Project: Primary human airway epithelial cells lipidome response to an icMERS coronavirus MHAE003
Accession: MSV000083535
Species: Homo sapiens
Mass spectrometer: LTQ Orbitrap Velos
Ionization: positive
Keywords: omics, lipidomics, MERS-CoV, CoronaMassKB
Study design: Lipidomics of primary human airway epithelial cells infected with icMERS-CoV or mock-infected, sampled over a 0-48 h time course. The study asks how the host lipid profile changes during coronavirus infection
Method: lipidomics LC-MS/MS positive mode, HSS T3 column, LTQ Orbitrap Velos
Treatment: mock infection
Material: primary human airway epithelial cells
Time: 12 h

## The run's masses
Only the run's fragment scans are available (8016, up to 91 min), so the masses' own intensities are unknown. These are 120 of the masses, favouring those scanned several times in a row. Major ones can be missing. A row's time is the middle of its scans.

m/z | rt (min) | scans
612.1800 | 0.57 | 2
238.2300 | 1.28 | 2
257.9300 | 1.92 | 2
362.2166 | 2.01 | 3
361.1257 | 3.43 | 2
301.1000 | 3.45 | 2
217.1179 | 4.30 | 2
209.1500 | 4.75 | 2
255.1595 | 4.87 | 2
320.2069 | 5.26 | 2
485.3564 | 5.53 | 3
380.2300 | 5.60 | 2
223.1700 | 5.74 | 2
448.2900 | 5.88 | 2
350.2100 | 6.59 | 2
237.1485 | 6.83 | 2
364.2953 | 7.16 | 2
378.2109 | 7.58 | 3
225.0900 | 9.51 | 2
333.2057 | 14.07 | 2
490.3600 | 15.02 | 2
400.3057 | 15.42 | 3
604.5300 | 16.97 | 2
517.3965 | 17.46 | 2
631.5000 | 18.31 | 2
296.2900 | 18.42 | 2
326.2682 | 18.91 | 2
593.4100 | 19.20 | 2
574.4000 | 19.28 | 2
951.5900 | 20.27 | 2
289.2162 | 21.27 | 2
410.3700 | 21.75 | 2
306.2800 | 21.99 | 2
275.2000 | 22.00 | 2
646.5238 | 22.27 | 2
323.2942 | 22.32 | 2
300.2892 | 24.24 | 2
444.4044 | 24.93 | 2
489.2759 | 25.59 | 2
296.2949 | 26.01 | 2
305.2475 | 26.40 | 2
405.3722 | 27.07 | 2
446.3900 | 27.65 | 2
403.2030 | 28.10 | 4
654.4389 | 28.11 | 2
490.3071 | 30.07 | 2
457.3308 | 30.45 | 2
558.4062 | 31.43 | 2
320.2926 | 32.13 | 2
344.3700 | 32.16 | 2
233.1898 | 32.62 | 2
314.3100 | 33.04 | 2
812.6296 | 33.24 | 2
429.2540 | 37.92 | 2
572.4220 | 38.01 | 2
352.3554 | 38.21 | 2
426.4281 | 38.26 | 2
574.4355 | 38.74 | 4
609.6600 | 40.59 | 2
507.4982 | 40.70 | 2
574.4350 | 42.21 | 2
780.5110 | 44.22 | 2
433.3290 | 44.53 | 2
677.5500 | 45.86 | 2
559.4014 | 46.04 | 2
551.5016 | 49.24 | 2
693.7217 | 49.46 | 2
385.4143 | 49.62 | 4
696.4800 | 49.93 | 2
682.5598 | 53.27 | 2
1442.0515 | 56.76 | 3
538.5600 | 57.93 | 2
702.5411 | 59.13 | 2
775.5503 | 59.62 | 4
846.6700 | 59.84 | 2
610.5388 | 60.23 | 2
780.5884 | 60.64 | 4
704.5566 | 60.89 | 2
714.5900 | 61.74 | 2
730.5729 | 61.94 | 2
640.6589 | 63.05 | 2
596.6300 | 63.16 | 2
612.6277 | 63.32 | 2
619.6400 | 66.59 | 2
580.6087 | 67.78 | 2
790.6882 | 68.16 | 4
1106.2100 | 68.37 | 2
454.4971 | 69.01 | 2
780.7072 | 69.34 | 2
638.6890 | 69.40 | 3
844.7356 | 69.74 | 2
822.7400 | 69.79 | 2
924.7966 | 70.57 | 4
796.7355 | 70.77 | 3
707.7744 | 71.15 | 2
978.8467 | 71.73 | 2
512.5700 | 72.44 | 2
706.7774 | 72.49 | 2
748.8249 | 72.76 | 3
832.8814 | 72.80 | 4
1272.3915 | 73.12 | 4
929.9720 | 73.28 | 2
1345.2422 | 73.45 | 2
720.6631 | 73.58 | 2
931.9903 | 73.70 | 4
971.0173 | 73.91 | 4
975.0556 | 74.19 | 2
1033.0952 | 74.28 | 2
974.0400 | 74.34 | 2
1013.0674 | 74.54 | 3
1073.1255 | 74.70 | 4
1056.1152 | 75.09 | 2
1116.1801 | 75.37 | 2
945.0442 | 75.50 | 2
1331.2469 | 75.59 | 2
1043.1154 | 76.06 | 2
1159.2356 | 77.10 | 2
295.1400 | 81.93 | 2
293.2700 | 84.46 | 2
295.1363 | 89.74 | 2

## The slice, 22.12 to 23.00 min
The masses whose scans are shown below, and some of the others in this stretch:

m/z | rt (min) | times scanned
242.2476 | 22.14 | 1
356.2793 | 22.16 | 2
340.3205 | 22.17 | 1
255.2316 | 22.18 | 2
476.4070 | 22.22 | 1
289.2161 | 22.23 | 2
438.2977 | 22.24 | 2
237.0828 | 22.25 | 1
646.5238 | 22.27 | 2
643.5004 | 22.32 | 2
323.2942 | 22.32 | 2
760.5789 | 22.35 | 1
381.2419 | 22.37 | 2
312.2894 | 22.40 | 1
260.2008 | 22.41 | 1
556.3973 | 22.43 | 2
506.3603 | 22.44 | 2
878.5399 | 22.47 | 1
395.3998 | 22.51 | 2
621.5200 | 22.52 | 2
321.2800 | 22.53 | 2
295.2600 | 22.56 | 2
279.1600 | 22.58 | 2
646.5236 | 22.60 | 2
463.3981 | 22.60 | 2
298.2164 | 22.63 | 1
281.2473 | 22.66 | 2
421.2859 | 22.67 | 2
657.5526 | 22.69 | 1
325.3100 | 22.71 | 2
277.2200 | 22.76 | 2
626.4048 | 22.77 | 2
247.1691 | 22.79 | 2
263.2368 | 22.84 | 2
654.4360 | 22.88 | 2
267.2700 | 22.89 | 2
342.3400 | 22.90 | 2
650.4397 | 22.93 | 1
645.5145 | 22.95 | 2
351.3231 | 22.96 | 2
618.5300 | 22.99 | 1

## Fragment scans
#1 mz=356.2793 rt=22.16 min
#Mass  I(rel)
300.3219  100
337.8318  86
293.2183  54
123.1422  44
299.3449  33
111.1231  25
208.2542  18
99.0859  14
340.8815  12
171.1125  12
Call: Ion formula probably C20H38NO4+. This scan alone may not settle the call. Some main peaks are unassigned, so the spectrum may be mixed.

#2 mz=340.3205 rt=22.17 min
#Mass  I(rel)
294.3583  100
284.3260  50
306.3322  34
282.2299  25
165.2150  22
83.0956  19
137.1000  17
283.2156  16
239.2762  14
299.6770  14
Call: Ion formula probably C21H42NO2+. Some main peaks are unassigned, so the spectrum may be mixed.

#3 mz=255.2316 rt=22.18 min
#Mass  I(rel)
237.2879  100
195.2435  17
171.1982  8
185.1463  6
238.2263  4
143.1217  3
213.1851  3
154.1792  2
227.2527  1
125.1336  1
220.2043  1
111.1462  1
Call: Ion formula probably C16H31O2+. This scan alone may not settle the call. Some main peaks are unassigned, so the spectrum may be mixed.

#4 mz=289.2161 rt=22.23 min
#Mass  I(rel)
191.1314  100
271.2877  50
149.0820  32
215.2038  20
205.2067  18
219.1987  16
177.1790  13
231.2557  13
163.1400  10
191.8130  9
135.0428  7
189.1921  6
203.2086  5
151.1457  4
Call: Composition C19H29O2+; not identified further. This scan alone may not settle the call. Some main peaks are unassigned, so the spectrum may be mixed.

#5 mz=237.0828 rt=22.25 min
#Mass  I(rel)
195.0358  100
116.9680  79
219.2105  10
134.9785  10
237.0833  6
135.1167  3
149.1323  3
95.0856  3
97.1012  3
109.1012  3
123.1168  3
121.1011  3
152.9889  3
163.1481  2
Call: Likely inorganic or metal-containing ion.

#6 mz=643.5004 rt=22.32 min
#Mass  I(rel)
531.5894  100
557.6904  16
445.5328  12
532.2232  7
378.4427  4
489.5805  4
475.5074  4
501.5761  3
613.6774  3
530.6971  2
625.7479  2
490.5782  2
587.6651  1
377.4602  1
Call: Likely inorganic or metal-containing ion. This scan alone may not settle the call.

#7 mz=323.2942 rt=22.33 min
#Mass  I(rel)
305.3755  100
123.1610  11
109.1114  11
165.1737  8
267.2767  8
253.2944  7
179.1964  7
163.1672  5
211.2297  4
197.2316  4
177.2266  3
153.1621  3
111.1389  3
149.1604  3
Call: Composition C21H39O2+; not identified further. This scan alone may not settle the call. Some main peaks are unassigned, so the spectrum may be mixed.

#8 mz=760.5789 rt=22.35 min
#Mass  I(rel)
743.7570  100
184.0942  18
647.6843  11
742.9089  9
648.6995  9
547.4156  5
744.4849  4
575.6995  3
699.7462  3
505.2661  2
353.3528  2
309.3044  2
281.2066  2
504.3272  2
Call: Ion formula probably C38H82NO13+. This scan alone may not settle the call. Some main peaks are unassigned, so the spectrum may be mixed.

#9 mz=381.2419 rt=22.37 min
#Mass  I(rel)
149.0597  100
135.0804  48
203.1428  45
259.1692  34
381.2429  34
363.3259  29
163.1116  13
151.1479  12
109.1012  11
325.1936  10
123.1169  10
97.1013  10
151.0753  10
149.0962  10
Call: Ion formula probably C25H33O3+.
Peaks:
97.1013 C7H13+
109.1012 C8H13+
123.1169 C9H15+
135.0804 C9H11O+
149.0597 C9H9O2+
149.0962 C10H13O+
151.0753 C9H11O2+
151.1479 C11H19+
163.1116 C11H15O+
203.1428 C14H19O+
259.1692 C17H23O2+
381.2429 C25H33O3+ precursor

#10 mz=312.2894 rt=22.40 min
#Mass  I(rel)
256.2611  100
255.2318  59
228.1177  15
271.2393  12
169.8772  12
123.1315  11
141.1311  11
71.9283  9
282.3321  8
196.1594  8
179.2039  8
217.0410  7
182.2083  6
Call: Composition C19H38NO2+; not identified further.

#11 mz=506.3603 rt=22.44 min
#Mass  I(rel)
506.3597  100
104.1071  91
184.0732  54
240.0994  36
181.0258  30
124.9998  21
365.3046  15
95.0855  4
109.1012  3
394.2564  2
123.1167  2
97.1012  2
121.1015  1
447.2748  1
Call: C26H53NO6P+; most likely C26H52NO6P as [M+H]+. No structure assigned. Likely class: Glycerophospholipids.
Peaks:
104.1071 C5H14NO+
124.9998 C2H6O4P+
181.0258 C5H10O5P+
184.0732 C5H15NO4P+
240.0994 C8H19NO5P+
365.3046 C23H41O3+
506.3597 C26H53NO6P+ precursor

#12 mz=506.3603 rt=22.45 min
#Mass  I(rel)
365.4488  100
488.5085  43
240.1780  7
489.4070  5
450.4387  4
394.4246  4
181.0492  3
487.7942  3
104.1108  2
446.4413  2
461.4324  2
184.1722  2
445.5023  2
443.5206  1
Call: Ion formula probably C26H53NO6P+. This scan alone may not settle the call. Some main peaks are unassigned, so the spectrum may be mixed.

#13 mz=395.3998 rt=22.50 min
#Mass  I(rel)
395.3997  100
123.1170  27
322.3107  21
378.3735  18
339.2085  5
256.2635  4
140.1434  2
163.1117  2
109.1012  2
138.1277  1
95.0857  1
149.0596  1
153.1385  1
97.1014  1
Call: [M+H]+ of C25H50N2O; a weak lead is N-(2,2,6,6-tetramethylpiperidin-4-yl)hexadecanamide, CCCCCCCCCCCCCCCC(=O)NC1CC(C)(C)NC(C)(C)C1 or something close to it. Likely class: Fatty Acyls.
Peaks:
109.1012 C8H13+
123.1170 C9H15+
138.1277 C9H16N+
140.1434 C9H18N+
163.1117 C11H15O+
256.2635 C16H34NO+
322.3107 C21H40NO+
378.3735 C25H48NO+
395.3997 C25H51N2O+ precursor

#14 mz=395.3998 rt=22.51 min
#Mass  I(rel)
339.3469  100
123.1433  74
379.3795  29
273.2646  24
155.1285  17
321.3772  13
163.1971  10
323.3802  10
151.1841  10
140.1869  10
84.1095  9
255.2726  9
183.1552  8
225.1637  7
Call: Composition C25H51N2O+; not identified further. This scan alone may not settle the call. Some main peaks are unassigned, so the spectrum may be mixed.

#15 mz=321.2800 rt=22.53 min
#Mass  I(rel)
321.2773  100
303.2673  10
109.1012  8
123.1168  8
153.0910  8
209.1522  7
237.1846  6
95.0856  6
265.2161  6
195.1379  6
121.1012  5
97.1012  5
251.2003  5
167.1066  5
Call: Ion formula probably C21H37O2+.
Peaks:
95.0856 C7H11+
97.1012 C7H13+
109.1012 C8H13+
121.1012 C9H13+
123.1168 C9H15+
153.0910 C9H13O2+
167.1066 C10H15O2+
195.1379 C12H19O2+
209.1522 C13H21O2+
237.1846 C15H25O2+
251.2003 C16H27O2+
265.2161 C17H29O2+
303.2673 C21H35O+
321.2773 C21H37O2+ precursor

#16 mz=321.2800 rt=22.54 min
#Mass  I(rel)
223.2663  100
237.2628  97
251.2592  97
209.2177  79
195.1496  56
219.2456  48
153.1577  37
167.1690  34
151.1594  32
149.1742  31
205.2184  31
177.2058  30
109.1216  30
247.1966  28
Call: Ion formula probably C21H37O2+. This scan alone may not settle the call. Some main peaks are unassigned, so the spectrum may be mixed.

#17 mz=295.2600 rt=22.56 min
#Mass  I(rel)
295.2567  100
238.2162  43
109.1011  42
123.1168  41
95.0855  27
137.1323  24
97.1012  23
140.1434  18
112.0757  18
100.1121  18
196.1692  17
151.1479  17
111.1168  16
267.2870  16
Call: By mass alone: 95.0855 C7H11+. Formula: undetermined. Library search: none.

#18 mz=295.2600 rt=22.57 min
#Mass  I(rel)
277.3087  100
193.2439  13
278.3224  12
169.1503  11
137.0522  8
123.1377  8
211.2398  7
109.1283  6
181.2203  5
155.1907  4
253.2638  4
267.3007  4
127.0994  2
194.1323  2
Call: Ion formula probably C19H35O2+. This scan alone may not settle the call. Some main peaks are unassigned, so the spectrum may be mixed.

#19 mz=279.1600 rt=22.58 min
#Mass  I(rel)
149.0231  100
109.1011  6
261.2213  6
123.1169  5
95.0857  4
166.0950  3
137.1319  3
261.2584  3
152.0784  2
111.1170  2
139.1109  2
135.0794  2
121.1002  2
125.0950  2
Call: C16H23O4+; most likely C16H22O4 as [M+H]+. No structure assigned. Likely class: Benzene and substituted derivatives.
Peaks:
95.0857 C7H11+
109.1011 C8H13+
123.1169 C9H15+
149.0231 C8H5O3+

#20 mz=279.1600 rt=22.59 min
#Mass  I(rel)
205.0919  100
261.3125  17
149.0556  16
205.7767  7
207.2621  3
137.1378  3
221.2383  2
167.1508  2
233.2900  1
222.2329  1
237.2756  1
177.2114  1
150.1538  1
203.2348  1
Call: Composition C16H23O4+; not identified further. This scan alone may not settle the call. Some main peaks are unassigned, so the spectrum may be mixed.

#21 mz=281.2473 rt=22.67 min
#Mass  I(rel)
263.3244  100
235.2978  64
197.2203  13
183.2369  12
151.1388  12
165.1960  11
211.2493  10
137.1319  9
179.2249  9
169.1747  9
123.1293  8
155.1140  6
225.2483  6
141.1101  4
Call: Composition C18H33O2+; not identified further. This scan alone may not settle the call. Some main peaks are unassigned, so the spectrum may be mixed.

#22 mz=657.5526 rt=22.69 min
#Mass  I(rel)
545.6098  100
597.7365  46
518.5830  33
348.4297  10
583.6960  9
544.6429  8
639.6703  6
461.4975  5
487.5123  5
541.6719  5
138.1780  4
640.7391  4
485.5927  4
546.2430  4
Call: Likely inorganic or metal-containing ion. This scan alone may not settle the call.

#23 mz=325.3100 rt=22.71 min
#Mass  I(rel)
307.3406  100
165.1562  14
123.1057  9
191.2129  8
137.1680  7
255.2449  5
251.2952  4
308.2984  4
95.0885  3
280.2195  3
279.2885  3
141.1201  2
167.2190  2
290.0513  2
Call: Composition C21H41O2+; not identified further. This scan alone may not settle the call. Some main peaks are unassigned, so the spectrum may be mixed.

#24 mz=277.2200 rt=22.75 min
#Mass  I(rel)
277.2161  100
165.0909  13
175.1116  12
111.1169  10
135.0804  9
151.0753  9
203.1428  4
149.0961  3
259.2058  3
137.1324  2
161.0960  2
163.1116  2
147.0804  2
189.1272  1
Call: Formula: undetermined. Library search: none.

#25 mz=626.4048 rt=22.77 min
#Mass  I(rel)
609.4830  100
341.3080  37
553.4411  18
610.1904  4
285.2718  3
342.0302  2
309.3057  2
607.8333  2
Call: Composition C37H56NO7+; not identified further. This scan alone may not settle the call. Some main peaks are unassigned, so the spectrum may be mixed.

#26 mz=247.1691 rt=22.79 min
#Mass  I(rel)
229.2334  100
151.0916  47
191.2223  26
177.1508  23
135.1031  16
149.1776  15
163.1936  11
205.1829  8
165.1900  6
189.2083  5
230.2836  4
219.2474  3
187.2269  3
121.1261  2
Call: Composition C16H23O2+; not identified further. This scan alone may not settle the call. Some main peaks are unassigned, so the spectrum may be mixed.

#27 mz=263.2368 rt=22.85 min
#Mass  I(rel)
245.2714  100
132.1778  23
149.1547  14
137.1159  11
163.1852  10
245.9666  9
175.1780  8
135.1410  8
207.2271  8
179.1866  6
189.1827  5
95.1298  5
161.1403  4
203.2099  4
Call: Composition C18H31O+; not identified further. This scan alone may not settle the call. Some main peaks are unassigned, so the spectrum may be mixed.

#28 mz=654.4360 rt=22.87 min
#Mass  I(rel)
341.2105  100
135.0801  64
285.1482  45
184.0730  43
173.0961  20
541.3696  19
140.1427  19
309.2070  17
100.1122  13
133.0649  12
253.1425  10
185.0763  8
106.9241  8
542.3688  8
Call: By mass alone: 140.1427 C9H18N+, 100.1122 C6H14N+. Formula: undetermined. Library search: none.

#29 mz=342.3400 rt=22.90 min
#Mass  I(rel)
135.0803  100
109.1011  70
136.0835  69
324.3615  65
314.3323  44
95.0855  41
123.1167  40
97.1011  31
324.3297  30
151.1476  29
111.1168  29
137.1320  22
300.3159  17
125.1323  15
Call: Mass differences fit H2O to 324.3297. By mass alone: 137.1320 C10H17+, 125.1323 C9H17+, 123.1167 C9H15+, 111.1168 C8H15+, 109.1011 C8H13+, 97.1011 C7H13+, 95.0855 C7H11+. Formula: undetermined. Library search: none.

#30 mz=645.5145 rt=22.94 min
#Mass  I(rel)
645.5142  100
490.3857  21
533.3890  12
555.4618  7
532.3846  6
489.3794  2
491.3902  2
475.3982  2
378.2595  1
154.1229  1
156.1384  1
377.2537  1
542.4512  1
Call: Likely inorganic or metal-containing ion. This scan alone may not settle the call.

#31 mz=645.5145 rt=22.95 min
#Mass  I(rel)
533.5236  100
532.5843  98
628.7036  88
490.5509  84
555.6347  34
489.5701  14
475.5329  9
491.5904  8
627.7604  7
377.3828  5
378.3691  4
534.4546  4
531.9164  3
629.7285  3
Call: Likely inorganic or metal-containing ion. This scan alone may not settle the call.

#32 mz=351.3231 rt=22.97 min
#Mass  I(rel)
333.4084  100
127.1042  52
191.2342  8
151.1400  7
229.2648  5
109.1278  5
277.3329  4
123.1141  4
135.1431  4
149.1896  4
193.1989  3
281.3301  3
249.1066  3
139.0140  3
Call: Ion formula probably C19H39N6+. This scan alone may not settle the call. Some main peaks are unassigned, so the spectrum may be mixed.

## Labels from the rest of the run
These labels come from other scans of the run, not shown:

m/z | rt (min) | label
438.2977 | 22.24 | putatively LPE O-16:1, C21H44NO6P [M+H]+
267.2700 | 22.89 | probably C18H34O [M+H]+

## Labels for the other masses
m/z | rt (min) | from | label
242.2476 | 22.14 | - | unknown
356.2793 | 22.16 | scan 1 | tentatively C20H38NO4+ (the spectrum may be mixed)
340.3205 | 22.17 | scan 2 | tentatively C21H42NO2+ (the spectrum may be mixed)
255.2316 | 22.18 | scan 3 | tentatively C16H31O2+ (the spectrum may be mixed)
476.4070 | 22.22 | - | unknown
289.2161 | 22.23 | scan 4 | probably C19H29O2+ (the spectrum may be mixed)
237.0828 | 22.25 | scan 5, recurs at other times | probably an inorganic or metal-containing ion (perhaps background, or a peak's tail)
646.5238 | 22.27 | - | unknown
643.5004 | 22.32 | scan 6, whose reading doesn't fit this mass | unknown
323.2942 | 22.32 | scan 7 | probably C21H39O2+ (the spectrum may be mixed)
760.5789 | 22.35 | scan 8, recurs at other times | tentatively C38H82NO13+ (the spectrum may be mixed) (perhaps background, or a peak's tail)
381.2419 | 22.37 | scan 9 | tentatively C25H33O3+
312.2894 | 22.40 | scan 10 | probably C19H38NO2+
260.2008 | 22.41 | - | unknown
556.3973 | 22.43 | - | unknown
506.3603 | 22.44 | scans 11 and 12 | probably C26H52NO6P [M+H]+
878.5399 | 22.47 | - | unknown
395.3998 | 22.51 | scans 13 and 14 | tentatively N-(2,2,6,6-tetramethylpiperidin-4-yl)hexadecanamide or an isomer, C25H50N2O [M+H]+, usually a lab contaminant
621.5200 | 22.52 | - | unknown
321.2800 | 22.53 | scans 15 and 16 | tentatively C21H37O2+
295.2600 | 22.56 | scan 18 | tentatively C19H35O2+ (the spectrum may be mixed)
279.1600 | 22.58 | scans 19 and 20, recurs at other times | probably C16H22O4 [M+H]+ (perhaps background, or a peak's tail)
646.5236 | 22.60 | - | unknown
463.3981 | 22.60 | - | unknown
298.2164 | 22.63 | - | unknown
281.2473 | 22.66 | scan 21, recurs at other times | probably C18H33O2+ (the spectrum may be mixed) (perhaps background, or a peak's tail)
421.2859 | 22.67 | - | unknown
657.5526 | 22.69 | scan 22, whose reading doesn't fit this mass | unknown
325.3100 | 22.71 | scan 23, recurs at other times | probably C21H41O2+ (the spectrum may be mixed) (perhaps background, or a peak's tail)
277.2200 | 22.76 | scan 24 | unknown
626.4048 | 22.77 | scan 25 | probably C37H56NO7+ (the spectrum may be mixed)
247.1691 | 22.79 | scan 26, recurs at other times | probably C16H23O2+ (the spectrum may be mixed) (perhaps background, or a peak's tail)
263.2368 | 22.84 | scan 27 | probably C18H31O+ (the spectrum may be mixed)
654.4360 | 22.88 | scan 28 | unknown
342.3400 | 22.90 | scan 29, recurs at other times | unknown (perhaps background, or a peak's tail)
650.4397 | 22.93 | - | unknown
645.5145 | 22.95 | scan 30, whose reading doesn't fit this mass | unknown
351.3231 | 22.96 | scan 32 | tentatively C19H39N6+ (the spectrum may be mixed)
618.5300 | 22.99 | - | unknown